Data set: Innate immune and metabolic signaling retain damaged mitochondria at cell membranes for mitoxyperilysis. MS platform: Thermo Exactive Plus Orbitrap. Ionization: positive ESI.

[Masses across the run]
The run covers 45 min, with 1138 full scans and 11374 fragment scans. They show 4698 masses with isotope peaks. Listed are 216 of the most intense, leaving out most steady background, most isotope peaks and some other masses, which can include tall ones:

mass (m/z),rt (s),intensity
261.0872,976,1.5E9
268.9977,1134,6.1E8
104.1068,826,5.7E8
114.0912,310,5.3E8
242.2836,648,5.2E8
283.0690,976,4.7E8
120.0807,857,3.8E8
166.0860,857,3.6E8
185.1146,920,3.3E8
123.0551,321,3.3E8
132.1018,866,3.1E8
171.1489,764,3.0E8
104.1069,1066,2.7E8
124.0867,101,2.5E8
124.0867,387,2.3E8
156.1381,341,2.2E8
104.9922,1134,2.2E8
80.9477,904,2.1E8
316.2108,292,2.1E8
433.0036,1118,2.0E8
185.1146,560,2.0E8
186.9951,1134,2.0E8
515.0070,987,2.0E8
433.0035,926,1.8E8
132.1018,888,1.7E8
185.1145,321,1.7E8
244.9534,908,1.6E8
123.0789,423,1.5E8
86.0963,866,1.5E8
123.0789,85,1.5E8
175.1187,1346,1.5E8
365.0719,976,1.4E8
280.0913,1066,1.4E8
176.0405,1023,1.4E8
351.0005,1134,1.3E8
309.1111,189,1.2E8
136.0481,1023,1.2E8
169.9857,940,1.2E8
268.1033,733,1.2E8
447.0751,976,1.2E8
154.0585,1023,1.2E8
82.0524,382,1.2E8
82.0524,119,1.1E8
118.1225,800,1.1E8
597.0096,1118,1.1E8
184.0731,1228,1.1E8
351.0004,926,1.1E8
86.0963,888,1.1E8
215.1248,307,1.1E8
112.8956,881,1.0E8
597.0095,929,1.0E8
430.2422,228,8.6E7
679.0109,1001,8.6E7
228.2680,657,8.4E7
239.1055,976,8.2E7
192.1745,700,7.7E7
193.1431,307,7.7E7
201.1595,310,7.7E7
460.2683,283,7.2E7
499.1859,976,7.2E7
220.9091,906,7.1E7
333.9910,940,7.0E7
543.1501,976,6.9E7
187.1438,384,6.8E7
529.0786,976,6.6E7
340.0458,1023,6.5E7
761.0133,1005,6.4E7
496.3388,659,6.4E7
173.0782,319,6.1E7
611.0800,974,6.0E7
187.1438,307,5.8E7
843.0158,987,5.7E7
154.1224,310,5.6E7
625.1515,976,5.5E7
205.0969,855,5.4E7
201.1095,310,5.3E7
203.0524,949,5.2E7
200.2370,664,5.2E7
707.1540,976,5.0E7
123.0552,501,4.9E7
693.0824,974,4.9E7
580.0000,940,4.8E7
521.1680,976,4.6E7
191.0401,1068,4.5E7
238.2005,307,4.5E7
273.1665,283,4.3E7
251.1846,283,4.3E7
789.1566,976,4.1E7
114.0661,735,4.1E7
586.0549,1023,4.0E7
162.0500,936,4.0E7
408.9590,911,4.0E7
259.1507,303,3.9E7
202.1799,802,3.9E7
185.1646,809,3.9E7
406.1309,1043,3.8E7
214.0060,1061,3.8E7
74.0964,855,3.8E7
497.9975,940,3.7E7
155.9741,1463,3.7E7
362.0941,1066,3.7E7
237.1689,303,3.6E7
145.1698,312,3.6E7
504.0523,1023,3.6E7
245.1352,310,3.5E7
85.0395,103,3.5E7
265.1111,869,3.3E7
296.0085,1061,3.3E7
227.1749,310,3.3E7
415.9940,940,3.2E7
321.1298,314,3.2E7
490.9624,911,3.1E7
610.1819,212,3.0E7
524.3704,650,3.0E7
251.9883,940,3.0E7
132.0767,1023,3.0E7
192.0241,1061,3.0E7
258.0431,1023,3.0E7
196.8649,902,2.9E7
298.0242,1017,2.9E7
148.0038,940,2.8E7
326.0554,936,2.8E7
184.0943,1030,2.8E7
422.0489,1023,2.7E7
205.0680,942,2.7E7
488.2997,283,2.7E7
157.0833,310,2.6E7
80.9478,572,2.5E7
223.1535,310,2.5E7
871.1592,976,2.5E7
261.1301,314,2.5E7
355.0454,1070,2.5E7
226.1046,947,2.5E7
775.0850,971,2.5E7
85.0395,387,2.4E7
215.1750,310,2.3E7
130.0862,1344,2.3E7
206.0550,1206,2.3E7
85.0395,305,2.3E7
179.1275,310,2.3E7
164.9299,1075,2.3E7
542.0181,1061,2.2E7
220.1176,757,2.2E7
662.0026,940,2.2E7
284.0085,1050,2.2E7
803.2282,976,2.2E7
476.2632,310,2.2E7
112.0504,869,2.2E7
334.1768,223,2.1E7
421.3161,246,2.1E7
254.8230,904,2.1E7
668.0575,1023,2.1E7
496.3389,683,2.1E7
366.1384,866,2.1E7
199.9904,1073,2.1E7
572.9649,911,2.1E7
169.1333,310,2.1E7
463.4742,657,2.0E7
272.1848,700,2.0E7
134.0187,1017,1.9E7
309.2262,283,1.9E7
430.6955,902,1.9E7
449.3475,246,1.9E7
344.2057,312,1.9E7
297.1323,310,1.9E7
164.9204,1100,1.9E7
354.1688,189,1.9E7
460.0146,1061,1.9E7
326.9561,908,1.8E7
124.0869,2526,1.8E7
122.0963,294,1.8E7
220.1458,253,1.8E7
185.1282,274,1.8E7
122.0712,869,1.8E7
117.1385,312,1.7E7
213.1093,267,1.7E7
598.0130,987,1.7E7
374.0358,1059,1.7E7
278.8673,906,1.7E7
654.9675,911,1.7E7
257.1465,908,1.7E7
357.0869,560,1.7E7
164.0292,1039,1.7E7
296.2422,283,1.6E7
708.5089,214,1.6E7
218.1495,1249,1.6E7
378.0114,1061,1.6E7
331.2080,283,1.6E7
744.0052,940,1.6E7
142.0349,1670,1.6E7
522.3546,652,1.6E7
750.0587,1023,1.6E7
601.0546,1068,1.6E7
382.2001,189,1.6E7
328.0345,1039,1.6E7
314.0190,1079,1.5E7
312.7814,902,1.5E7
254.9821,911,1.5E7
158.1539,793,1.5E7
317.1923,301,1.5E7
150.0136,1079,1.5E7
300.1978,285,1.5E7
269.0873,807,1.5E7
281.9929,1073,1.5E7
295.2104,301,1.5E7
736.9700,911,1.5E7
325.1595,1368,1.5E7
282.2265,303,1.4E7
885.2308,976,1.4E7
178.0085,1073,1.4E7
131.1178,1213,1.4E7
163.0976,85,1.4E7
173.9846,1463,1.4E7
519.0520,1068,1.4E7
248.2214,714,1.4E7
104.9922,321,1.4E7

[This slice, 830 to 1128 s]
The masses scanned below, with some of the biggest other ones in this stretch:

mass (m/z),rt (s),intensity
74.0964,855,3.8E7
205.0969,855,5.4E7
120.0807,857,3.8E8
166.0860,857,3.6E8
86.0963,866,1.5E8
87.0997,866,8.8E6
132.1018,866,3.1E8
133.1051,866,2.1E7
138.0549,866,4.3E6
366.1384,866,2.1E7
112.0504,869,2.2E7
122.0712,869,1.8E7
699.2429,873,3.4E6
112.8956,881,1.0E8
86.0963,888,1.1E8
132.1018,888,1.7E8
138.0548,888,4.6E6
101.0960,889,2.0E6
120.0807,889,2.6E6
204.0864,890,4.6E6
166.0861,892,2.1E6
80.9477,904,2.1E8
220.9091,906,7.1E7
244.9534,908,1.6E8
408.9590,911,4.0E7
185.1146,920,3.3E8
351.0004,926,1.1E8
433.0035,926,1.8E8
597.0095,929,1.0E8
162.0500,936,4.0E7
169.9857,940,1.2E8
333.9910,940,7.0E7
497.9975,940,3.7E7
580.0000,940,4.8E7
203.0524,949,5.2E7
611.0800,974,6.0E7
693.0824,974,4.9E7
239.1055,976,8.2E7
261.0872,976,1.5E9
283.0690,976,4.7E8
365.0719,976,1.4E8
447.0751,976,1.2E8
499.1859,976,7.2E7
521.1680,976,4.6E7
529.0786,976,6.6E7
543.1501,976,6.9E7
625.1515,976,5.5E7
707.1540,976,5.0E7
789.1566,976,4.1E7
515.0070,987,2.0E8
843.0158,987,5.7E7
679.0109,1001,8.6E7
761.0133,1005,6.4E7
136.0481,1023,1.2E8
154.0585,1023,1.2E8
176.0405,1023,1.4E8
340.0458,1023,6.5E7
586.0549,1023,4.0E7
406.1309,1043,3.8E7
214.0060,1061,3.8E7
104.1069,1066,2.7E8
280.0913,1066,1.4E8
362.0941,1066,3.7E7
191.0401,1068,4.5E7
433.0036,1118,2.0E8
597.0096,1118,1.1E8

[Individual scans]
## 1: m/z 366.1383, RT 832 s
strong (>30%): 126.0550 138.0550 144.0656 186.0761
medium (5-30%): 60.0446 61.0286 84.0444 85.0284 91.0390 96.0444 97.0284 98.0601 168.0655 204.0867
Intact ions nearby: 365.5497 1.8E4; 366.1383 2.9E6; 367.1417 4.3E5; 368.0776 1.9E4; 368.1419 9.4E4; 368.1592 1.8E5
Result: The ion is C14H24NO10+. Estimated probability 1.00. Class: Organooxygen compounds.
Fragment ions: 204.0867 = C8H14NO5+ | 186.0761 = C8H12NO4+ | 168.0655 = C8H10NO3+ | 144.0656 = C6H10NO3+ | 138.0550 = C7H8NO2+ | 126.0550 = C6H8NO2+ | 98.0601 = C5H8NO+ | 97.0284 = C5H5O2+ | 96.0444 = C5H6NO+ | 91.0390 = C3H7O3+ | 85.0284 = C4H5O2+ | 84.0444 = C4H6NO+ | 61.0286 = C2H5O2+ | 60.0446 = C2H6NO+

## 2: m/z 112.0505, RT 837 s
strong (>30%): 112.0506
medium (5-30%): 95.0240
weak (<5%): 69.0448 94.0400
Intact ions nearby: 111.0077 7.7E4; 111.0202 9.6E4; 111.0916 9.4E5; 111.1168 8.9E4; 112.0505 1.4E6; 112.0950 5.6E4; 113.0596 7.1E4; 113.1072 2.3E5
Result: Likely Cytosine, N=c1ccnc(O)[nH]1 or a close isomer (C4H5N3O, [M+H]+). Estimated probability 0.74.
Candidates for C4H5N3O [M+H]+, with the chance of each: 0.45 Cytosine, N=c1ccnc(O)[nH]1 | 0.55 other
Fragment ions: 112.0506 = C4H6N3O+ precursor | 95.0240 = C4H3N2O+ (loss of NH3) | 94.0400 = C4H4N3+ (loss of H2O) | 69.0448 = C3H5N2+ (loss of HNCO)

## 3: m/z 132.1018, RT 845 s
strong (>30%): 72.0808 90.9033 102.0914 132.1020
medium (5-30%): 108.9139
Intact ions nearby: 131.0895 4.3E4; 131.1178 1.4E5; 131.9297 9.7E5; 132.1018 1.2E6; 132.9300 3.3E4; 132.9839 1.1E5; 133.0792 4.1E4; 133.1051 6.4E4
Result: Ion C6H14NO2+, likely [M+H]+ of C6H13NO2; structure open. Estimated probability 0.86.
Fragment ions: 132.1020 = C6H14NO2+ precursor | 102.0914 = C5H12NO+ (loss of CH2O) | 72.0808 = C4H10N+ (loss of C2H4O2)

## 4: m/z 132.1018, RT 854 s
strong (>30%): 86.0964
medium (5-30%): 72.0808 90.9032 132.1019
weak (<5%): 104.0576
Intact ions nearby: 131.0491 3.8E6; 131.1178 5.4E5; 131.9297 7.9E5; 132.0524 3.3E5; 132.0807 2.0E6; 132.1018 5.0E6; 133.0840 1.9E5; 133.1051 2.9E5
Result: Ion C6H14NO2+, likely [M+H]+ of C6H13NO2; structure open. Estimated probability 0.87. Class: Carboxylic acids and derivatives.
Candidates for C6H13NO2 [M+H]+, with the chance of each: 0.08 Leucine, CC(C)CC(N)C(=O)O | 0.03 Isoleucine, CCC(C)C(N)C(=O)O | 0.89 other
Fragment ions: 132.1019 = C6H14NO2+ precursor | 86.0964 = C5H12N+ (loss of CH2O2) | 72.0808 = C4H10N+ (loss of C2H4O2)

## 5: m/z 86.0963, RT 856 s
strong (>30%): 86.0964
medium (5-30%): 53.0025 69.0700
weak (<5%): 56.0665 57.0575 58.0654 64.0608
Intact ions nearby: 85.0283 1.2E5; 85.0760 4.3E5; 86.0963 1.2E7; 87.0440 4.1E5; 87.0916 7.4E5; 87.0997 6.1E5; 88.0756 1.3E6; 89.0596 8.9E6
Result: Ion C5H12N+, likely [M+H]+ of C5H11N; structure open. Estimated probability 0.75.
Candidates for C5H11N [M+H]+, with the chance of each: 0.07 pentan-2-imine, CCCC(C)=N | 0.07 Piperidine, C1CCNCC1 | 0.86 other
Fragment ions: 86.0964 = C5H12N+ precursor | 69.0700 = C5H9+ (loss of NH3) | 58.0654 = C3H8N+ (loss of C2H4)

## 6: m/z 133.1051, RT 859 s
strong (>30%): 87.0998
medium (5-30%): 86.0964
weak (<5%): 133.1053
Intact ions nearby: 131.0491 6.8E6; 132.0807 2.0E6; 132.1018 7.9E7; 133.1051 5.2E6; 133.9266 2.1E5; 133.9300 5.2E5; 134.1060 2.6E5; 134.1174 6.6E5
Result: The ion is C6H14NO2+. What was isolated is the M+1 isotope of that ion.

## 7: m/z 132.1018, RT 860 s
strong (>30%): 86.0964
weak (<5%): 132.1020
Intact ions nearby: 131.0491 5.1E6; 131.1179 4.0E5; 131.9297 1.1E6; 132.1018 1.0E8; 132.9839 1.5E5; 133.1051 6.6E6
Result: Ion C6H14NO2+, likely [M+H]+ of C6H13NO2; structure open. Estimated probability 0.72.
Candidates for C6H13NO2 [M+H]+, with the chance of each: 0.27 Leucine, CC(C)CC(N)C(=O)O | 0.05 Isoleucine, CCC(C)C(N)C(=O)O | 0.68 other
Fragment ions: 132.1020 = C6H14NO2+ precursor | 86.0964 = C5H12N+ (loss of CH2O2)

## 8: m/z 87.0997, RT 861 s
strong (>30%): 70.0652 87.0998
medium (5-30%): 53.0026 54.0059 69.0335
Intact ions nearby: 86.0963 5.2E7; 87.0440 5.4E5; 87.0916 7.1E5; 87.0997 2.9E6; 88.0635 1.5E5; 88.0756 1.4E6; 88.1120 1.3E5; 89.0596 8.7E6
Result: Tentative composition C5H12N+. What was isolated is the M+1 isotope of that ion. Estimated probability 0.87.

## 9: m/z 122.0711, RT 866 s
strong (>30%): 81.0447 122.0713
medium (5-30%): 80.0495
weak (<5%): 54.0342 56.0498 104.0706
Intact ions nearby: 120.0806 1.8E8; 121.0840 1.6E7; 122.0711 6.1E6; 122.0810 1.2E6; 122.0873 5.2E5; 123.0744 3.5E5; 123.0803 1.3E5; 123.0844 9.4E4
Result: The ion is C6H8N3+. Estimated probability 1.00.
Fragment ions: 122.0713 = C6H8N3+ precursor | 81.0447 = C4H5N2+ (loss of C2H3N) | 80.0495 = C5H6N+ (loss of CH2N2) | 54.0342 = C3H4N+ (loss of C3H4N2)

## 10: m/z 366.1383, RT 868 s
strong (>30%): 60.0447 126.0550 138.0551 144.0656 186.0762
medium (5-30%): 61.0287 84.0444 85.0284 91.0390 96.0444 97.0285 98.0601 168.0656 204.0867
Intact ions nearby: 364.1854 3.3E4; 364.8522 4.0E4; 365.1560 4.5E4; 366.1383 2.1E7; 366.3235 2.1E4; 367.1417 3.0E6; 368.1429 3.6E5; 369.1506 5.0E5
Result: The ion is C14H24NO10+. Estimated probability 1.00.
Fragment ions: 204.0867 = C8H14NO5+ | 186.0762 = C8H12NO4+ | 168.0656 = C8H10NO3+ | 144.0656 = C6H10NO3+ | 138.0551 = C7H8NO2+ | 126.0550 = C6H8NO2+ | 98.0601 = C5H8NO+ | 97.0285 = C5H5O2+ | 96.0444 = C5H6NO+ | 91.0390 = C3H7O3+ | 85.0284 = C4H5O2+ | 84.0444 = C4H6NO+ | 61.0287 = C2H5O2+ | 60.0447 = C2H6NO+

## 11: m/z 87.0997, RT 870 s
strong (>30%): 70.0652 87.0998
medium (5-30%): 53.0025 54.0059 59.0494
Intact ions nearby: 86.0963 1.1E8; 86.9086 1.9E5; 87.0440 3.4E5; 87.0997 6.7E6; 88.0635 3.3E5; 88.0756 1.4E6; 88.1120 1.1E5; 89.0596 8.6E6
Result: Tentative composition C5H12N+. What was isolated is the M+1 isotope of that ion. Estimated probability 0.87.

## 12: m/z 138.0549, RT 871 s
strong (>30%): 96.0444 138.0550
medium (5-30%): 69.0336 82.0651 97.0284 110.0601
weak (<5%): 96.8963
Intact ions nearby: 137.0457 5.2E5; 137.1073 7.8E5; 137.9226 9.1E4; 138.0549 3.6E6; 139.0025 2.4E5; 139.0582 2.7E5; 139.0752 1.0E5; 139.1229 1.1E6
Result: This mass peaks at the same time as that of scan 1, which has this ion among its fragments, so it may be a piece formed before the scan. Without that clue: The ion is C7H8NO2+. Estimated probability 1.00.
Fragment ions: 138.0550 = C7H8NO2+ precursor | 110.0601 = C6H8NO+ (loss of CO) | 97.0284 = C5H5O2+ (loss of C2H3N) | 96.0444 = C5H6NO+ (loss of C2H2O) | 82.0651 = C5H8N+ (loss of C2O2) | 69.0336 = C4H5O+ (loss of C3H3NO)

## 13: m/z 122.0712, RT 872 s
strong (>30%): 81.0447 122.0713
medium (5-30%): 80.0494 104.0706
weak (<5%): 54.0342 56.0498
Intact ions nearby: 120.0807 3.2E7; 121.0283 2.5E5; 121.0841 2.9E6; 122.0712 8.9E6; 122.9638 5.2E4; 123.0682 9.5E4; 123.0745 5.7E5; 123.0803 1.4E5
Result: The ion is C6H8N3+. Possibly formed in the source. Estimated probability 1.00.
Fragment ions: 122.0713 = C6H8N3+ precursor | 81.0447 = C4H5N2+ (loss of C2H3N) | 80.0494 = C5H6N+ (loss of CH2N2) | 56.0498 = C3H6N+ (loss of C3H2N2) | 54.0342 = C3H4N+ (loss of C3H4N2)

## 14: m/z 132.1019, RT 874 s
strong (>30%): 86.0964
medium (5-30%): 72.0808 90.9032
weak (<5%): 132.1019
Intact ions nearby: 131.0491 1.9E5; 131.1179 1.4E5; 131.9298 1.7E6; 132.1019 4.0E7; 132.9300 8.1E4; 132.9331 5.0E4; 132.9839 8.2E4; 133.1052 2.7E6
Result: The ion is C6H14NO2+. Estimated probability 1.00.
Candidates for C6H13NO2 [M+H]+, with the chance of each: 0.18 Leucine, CC(C)CC(N)C(=O)O | 0.05 Isoleucine, CCC(C)C(N)C(=O)O | 0.77 other
Fragment ions: 132.1019 = C6H14NO2+ precursor | 86.0964 = C5H12N+ (loss of CH2O2) | 72.0808 = C4H10N+ (loss of C2H4O2)

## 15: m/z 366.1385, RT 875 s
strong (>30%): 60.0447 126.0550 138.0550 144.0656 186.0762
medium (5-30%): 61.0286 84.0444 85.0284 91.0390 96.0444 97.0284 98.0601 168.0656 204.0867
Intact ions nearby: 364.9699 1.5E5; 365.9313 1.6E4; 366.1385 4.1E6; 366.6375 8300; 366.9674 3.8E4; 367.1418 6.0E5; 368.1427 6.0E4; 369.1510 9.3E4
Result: The ion is C14H24NO10+. Estimated probability 1.00.
Fragment ions: 204.0867 = C8H14NO5+ | 186.0762 = C8H12NO4+ | 168.0656 = C8H10NO3+ | 144.0656 = C6H10NO3+ | 138.0550 = C7H8NO2+ | 126.0550 = C6H8NO2+ | 98.0601 = C5H8NO+ | 97.0284 = C5H5O2+ | 96.0444 = C5H6NO+ | 91.0390 = C3H7O3+ | 85.0284 = C4H5O2+ | 84.0444 = C4H6NO+ | 61.0286 = C2H5O2+ | 60.0447 = C2H6NO+

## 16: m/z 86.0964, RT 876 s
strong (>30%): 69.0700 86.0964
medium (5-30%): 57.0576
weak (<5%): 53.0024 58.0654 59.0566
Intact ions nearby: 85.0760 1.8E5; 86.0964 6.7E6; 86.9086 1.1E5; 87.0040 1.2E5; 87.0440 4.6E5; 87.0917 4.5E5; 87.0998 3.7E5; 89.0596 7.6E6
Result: This mass peaks at the same time as that of scan 7, whose fragments include this mass, so it may be a piece broken off in the ion source. Without that clue: The ion is C5H12N+. Estimated probability 0.99.
Candidates for C5H11N [M+H]+, with the chance of each: 0.24 pent-1-en-2-amine, C=C(N)CCC | 0.11 Piperidine, C1CCNCC1 | 0.07 pentan-2-imine, CCCC(C)=N | 0.07 3-methylbut-3-en-2-amine, C=C(C)C(C)N | 0.51 other
Fragment ions: 86.0964 = C5H12N+ precursor | 69.0700 = C5H9+ (loss of NH3) | 58.0654 = C3H8N+ (loss of C2H4)

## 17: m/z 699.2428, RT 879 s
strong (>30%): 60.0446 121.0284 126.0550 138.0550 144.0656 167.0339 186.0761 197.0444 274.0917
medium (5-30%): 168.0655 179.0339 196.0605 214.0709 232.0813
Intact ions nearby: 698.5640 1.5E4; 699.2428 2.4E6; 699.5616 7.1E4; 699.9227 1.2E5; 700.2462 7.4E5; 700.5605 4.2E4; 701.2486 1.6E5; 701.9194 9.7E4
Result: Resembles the [M+H-H2O]+ spectrum of 3'-SLN (CC(=O)NC1C(O)OC(CO)C(OC2OC(CO)C(O)C(OC3(C(=O)O)CC(O)C(NC(C)=O)C(C(O)C(O)CO)O3)C2O)C1O, m/z 657.2349); the precursor differs by +C2H2O. That gives C27H43N2O19+. Treat the relationship as a lead only.
Fragment ions: 274.0917 = C11H16NO7+ | 232.0813 = C9H14NO6+ | 214.0709 = C9H12NO5+ | 197.0444 = C9H9O5+ | 196.0605 = C9H10NO4+ | 186.0761 = C8H12NO4+ | 179.0339 = C9H7O4+ | 168.0655 = C8H10NO3+ | 167.0339 = C8H7O4+ | 144.0656 = C6H10NO3+ | 138.0550 = C7H8NO2+ | 126.0550 = C6H8NO2+ | 121.0284 = C7H5O2+

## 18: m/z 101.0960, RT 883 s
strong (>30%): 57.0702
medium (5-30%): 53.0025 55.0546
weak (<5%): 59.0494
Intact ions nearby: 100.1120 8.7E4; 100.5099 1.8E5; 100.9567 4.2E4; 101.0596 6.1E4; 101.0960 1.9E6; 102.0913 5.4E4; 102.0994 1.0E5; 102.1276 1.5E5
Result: Ion C6H13O+, likely [M+H]+ of C6H12O; structure open. Estimated probability 0.90. Class: Organooxygen compounds.
Candidates, with the chance of each: 0.09 n-Butyl vinyl ether, C=COCCCC as [M+H]+ | 0.04 2-Butoxyethanol, CCCCOCCO as [M+H-H2O]+ | 0.04 1-ethenoxy-2-methylpropane, C=COCC(C)C as [M+H]+ | 0.03 3-methylpentanal, CCC(C)CC=O as [M+H]+ | 0.03 3,3-Dimethylbutyraldehyde, CC(C)(C)CC=O as [M+H]+ | 0.77 other
Fragment ions: 59.0494 = C3H7O+ (loss of C3H6) | 57.0702 = C4H9+ (loss of C2H4O) | 55.0546 = C4H7+ (loss of C2H6O)

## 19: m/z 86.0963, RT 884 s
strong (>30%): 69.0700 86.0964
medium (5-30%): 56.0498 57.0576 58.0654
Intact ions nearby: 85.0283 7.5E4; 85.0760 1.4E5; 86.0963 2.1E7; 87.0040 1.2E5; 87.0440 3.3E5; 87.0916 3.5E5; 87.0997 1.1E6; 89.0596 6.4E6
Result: The ion is C5H12N+. Estimated probability 1.00.
Fragment ions: 86.0964 = C5H12N+ precursor | 69.0700 = C5H9+ (loss of NH3) | 58.0654 = C3H8N+ (loss of C2H4) | 56.0498 = C3H6N+ (loss of C2H6)

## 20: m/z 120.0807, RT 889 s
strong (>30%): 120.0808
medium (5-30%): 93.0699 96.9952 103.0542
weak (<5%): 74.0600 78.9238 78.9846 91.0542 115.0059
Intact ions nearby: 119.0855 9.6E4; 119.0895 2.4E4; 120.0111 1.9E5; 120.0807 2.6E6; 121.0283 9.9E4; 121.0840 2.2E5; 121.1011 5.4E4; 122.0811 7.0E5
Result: The ion is C8H10N+. Possibly formed in the source. Estimated probability 1.00.
Fragment ions: 120.0808 = C8H10N+ precursor | 103.0542 = C8H7+ (loss of NH3) | 93.0699 = C7H9+ (loss of HCN) | 91.0542 = C7H7+ (loss of CH3N)

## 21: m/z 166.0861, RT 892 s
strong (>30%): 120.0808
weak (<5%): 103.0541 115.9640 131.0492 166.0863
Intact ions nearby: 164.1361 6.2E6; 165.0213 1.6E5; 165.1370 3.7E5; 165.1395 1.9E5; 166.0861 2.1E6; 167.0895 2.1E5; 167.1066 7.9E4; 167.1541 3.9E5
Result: Neutral formula C9H11NO2 ([M+H]+); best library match Phenylalanine, SMILES NC(Cc1ccccc1)C(=O)O.
Fragment ions: 166.0863 = C9H12NO2+ precursor | 131.0492 = C9H7O+ (loss of H2O + NH3) | 120.0808 = C8H10N+ (loss of CH2O2) | 103.0541 = C8H7+ (loss of CH5NO2)

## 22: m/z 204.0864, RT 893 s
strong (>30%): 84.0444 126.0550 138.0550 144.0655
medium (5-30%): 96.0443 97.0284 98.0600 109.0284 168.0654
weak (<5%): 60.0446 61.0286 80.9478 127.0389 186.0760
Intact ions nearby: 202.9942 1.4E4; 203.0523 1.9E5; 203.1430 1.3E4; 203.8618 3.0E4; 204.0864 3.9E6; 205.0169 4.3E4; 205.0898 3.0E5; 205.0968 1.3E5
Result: [M+H-H2O]+ of N-acetylglucosamine (C8H15NO6); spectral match. CC(O)=NC1C(O)OC(CO)C(O)C1O The spectrum does not separate it from N-Acetyl-D-Mannosamine (CC(=O)NC(C=O)C(O)C(O)C(O)CO).
Fragment ions: 186.0760 = C8H12NO4+ (loss of H2O) | 168.0654 = C8H10NO3+ (loss of 2 H2O) | 144.0655 = C6H10NO3+ (loss of C2H4O2) | 138.0550 = C7H8NO2+ | 127.0389 = C6H7O3+ (loss of C2H7NO2) | 126.0550 = C6H8NO2+ (loss of C2H6O3) | 109.0284 = C6H5O2+ | 98.0600 = C5H8NO+ | 97.0284 = C5H5O2+ | 96.0443 = C5H6NO+ | 84.0444 = C4H6NO+ | 61.0286 = C2H5O2+ | 60.0446 = C2H6NO+

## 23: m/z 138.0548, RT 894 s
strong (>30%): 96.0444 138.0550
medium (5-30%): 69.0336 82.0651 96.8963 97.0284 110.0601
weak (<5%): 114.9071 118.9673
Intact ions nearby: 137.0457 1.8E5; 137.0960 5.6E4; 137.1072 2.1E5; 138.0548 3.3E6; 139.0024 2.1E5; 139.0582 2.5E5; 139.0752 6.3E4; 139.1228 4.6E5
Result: Appears at about the same time as scan 22, whose fragments include this mass, so it may be a piece formed before the scan. Going by this scan only: The ion is C7H8NO2+. Possibly formed in the source. Estimated probability 1.00.
Fragment ions: 138.0550 = C7H8NO2+ precursor | 110.0601 = C6H8NO+ (loss of CO) | 97.0284 = C5H5O2+ (loss of C2H3N) | 96.0444 = C5H6NO+ (loss of C2H2O) | 82.0651 = C5H8N+ (loss of C2O2) | 69.0336 = C4H5O+ (loss of C3H3NO)

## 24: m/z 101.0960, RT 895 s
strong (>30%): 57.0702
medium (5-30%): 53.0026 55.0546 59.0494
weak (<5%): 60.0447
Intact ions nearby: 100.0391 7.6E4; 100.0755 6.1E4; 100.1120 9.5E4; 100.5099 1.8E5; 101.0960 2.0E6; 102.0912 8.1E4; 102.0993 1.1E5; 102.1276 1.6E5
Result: Ion C6H13O+, likely [M+H]+ of C6H12O; structure open. Estimated probability 0.90.
Candidates, with the chance of each: 0.09 n-Butyl vinyl ether, C=COCCCC as [M+H]+ | 0.04 2-Butoxyethanol, CCCCOCCO as [M+H-H2O]+ | 0.04 1-ethenoxy-2-methylpropane, C=COCC(C)C as [M+H]+ | 0.03 3-methylpentanal, CCC(C)CC=O as [M+H]+ | 0.03 3,3-Dimethylbutyraldehyde, CC(C)(C)CC=O as [M+H]+ | 0.77 other
Fragment ions: 59.0494 = C3H7O+ (loss of C3H6) | 57.0702 = C4H9+ (loss of C2H4O) | 55.0546 = C4H7+ (loss of C2H6O)

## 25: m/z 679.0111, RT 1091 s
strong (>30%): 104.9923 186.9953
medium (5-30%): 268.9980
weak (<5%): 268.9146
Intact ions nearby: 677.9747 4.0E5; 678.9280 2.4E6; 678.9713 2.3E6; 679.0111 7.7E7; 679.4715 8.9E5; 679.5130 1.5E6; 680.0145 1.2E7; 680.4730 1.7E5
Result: Likely salt cluster ion: C16H24O16Na9+. Estimated probability 0.62.

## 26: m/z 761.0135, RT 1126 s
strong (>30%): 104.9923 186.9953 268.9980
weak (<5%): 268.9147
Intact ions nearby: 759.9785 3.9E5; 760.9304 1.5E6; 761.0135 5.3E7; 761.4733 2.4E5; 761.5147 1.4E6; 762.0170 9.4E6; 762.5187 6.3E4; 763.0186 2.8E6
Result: Likely salt cluster ion: C18H27O18Na10+. Estimated probability 0.85.

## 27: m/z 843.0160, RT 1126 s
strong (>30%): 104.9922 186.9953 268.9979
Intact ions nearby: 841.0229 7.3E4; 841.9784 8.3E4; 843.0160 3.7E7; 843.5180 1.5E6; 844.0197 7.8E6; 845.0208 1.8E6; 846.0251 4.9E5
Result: Likely salt cluster ion: C20H30O20Na11+. Estimated probability 0.66.

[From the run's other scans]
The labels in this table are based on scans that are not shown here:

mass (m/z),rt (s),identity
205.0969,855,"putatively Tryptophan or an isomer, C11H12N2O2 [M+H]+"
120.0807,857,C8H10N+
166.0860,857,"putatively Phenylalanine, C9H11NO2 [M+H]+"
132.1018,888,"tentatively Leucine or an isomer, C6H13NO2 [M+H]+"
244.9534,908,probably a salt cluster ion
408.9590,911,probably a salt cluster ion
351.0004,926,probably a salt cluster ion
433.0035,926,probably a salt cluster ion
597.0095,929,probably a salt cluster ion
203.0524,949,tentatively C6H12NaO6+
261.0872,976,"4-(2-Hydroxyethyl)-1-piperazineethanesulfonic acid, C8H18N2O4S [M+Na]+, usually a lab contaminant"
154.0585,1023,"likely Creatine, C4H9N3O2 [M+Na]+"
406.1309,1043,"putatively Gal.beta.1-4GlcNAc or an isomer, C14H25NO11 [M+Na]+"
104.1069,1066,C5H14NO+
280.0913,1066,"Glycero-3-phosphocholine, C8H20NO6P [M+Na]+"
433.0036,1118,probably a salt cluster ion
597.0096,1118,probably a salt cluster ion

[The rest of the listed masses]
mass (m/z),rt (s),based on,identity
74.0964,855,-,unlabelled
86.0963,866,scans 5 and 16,probably C5H11N [M+H]+
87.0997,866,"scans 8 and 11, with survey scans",probably an isotope peak of 86.0963
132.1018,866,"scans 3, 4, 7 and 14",probably C6H13NO2 [M+H]+
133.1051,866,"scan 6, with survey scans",probably an isotope peak of 132.1018
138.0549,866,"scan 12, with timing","C7H8NO2+, probably an in-source fragment of the molecule that gives 366.1384 (C14H24NO10+)"
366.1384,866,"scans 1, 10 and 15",C14H24NO10+
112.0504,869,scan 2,"likely Cytosine or an isomer, C4H5N3O [M+H]+"
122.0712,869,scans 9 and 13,C6H8N3+
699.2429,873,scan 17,C27H43N2O19+
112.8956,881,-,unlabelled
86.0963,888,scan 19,C5H12N+
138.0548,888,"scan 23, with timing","C7H8NO2+, probably an in-source fragment of the molecule that gives 204.0864 (putatively N-acetylglucosamine or an isomer)"
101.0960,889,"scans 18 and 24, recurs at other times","probably C6H12O [M+H]+ (perhaps background, or a peak's tail)"
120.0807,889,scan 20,C8H10N+
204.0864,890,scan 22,"putatively N-acetylglucosamine or an isomer, C8H15NO6 [M+H-H2O]+"
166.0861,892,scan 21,"putatively Phenylalanine, C9H11NO2 [M+H]+"
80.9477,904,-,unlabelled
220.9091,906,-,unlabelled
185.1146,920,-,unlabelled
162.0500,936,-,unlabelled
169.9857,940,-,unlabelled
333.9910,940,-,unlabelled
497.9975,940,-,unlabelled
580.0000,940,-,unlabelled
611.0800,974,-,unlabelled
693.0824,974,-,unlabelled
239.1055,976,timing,"probably [M+H]+ of the molecule that gives 261.0872 (C8H18N2O4S), usually a lab contaminant"
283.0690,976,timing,"probably [M+2Na-H]+ of the molecule that gives 261.0872 (C8H18N2O4S), usually a lab contaminant"
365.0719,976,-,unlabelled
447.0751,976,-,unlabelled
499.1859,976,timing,"probably [2M+Na]+ of the molecule that gives 261.0872 (C8H18N2O4S), usually a lab contaminant"
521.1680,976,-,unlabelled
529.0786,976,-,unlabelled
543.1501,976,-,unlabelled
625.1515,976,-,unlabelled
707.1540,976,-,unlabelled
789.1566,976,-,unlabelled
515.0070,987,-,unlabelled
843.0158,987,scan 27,probably a salt cluster ion
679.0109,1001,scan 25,probably a salt cluster ion
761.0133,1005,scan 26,probably a salt cluster ion
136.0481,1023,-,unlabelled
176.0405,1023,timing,probably [M+2Na-H]+ of the molecule that gives 154.0585 (likely Creatine)
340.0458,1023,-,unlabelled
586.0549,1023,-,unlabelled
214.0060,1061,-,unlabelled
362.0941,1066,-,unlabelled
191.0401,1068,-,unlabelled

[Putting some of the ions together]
- At 890 s, 2 masses probably come from one molecule, putatively N-acetylglucosamine or an isomer (C8H15NO6): 204.0864 [M+H-H2O]+ and 138.0548 fragment.
- At 976 s, 4 masses probably come from one molecule, 4-(2-Hydroxyethyl)-1-piperazineethanesulfonic acid (C8H18N2O4S), usually a lab contaminant: 261.0872 [M+Na]+, 239.1055 [M+H]+, 283.0690 [M+2Na-H]+ and 499.1859 [2M+Na]+.
- At 1023 s, 2 masses probably come from one molecule, likely Creatine (C4H9N3O2): 154.0585 [M+Na]+ and 176.0405 [M+2Na-H]+.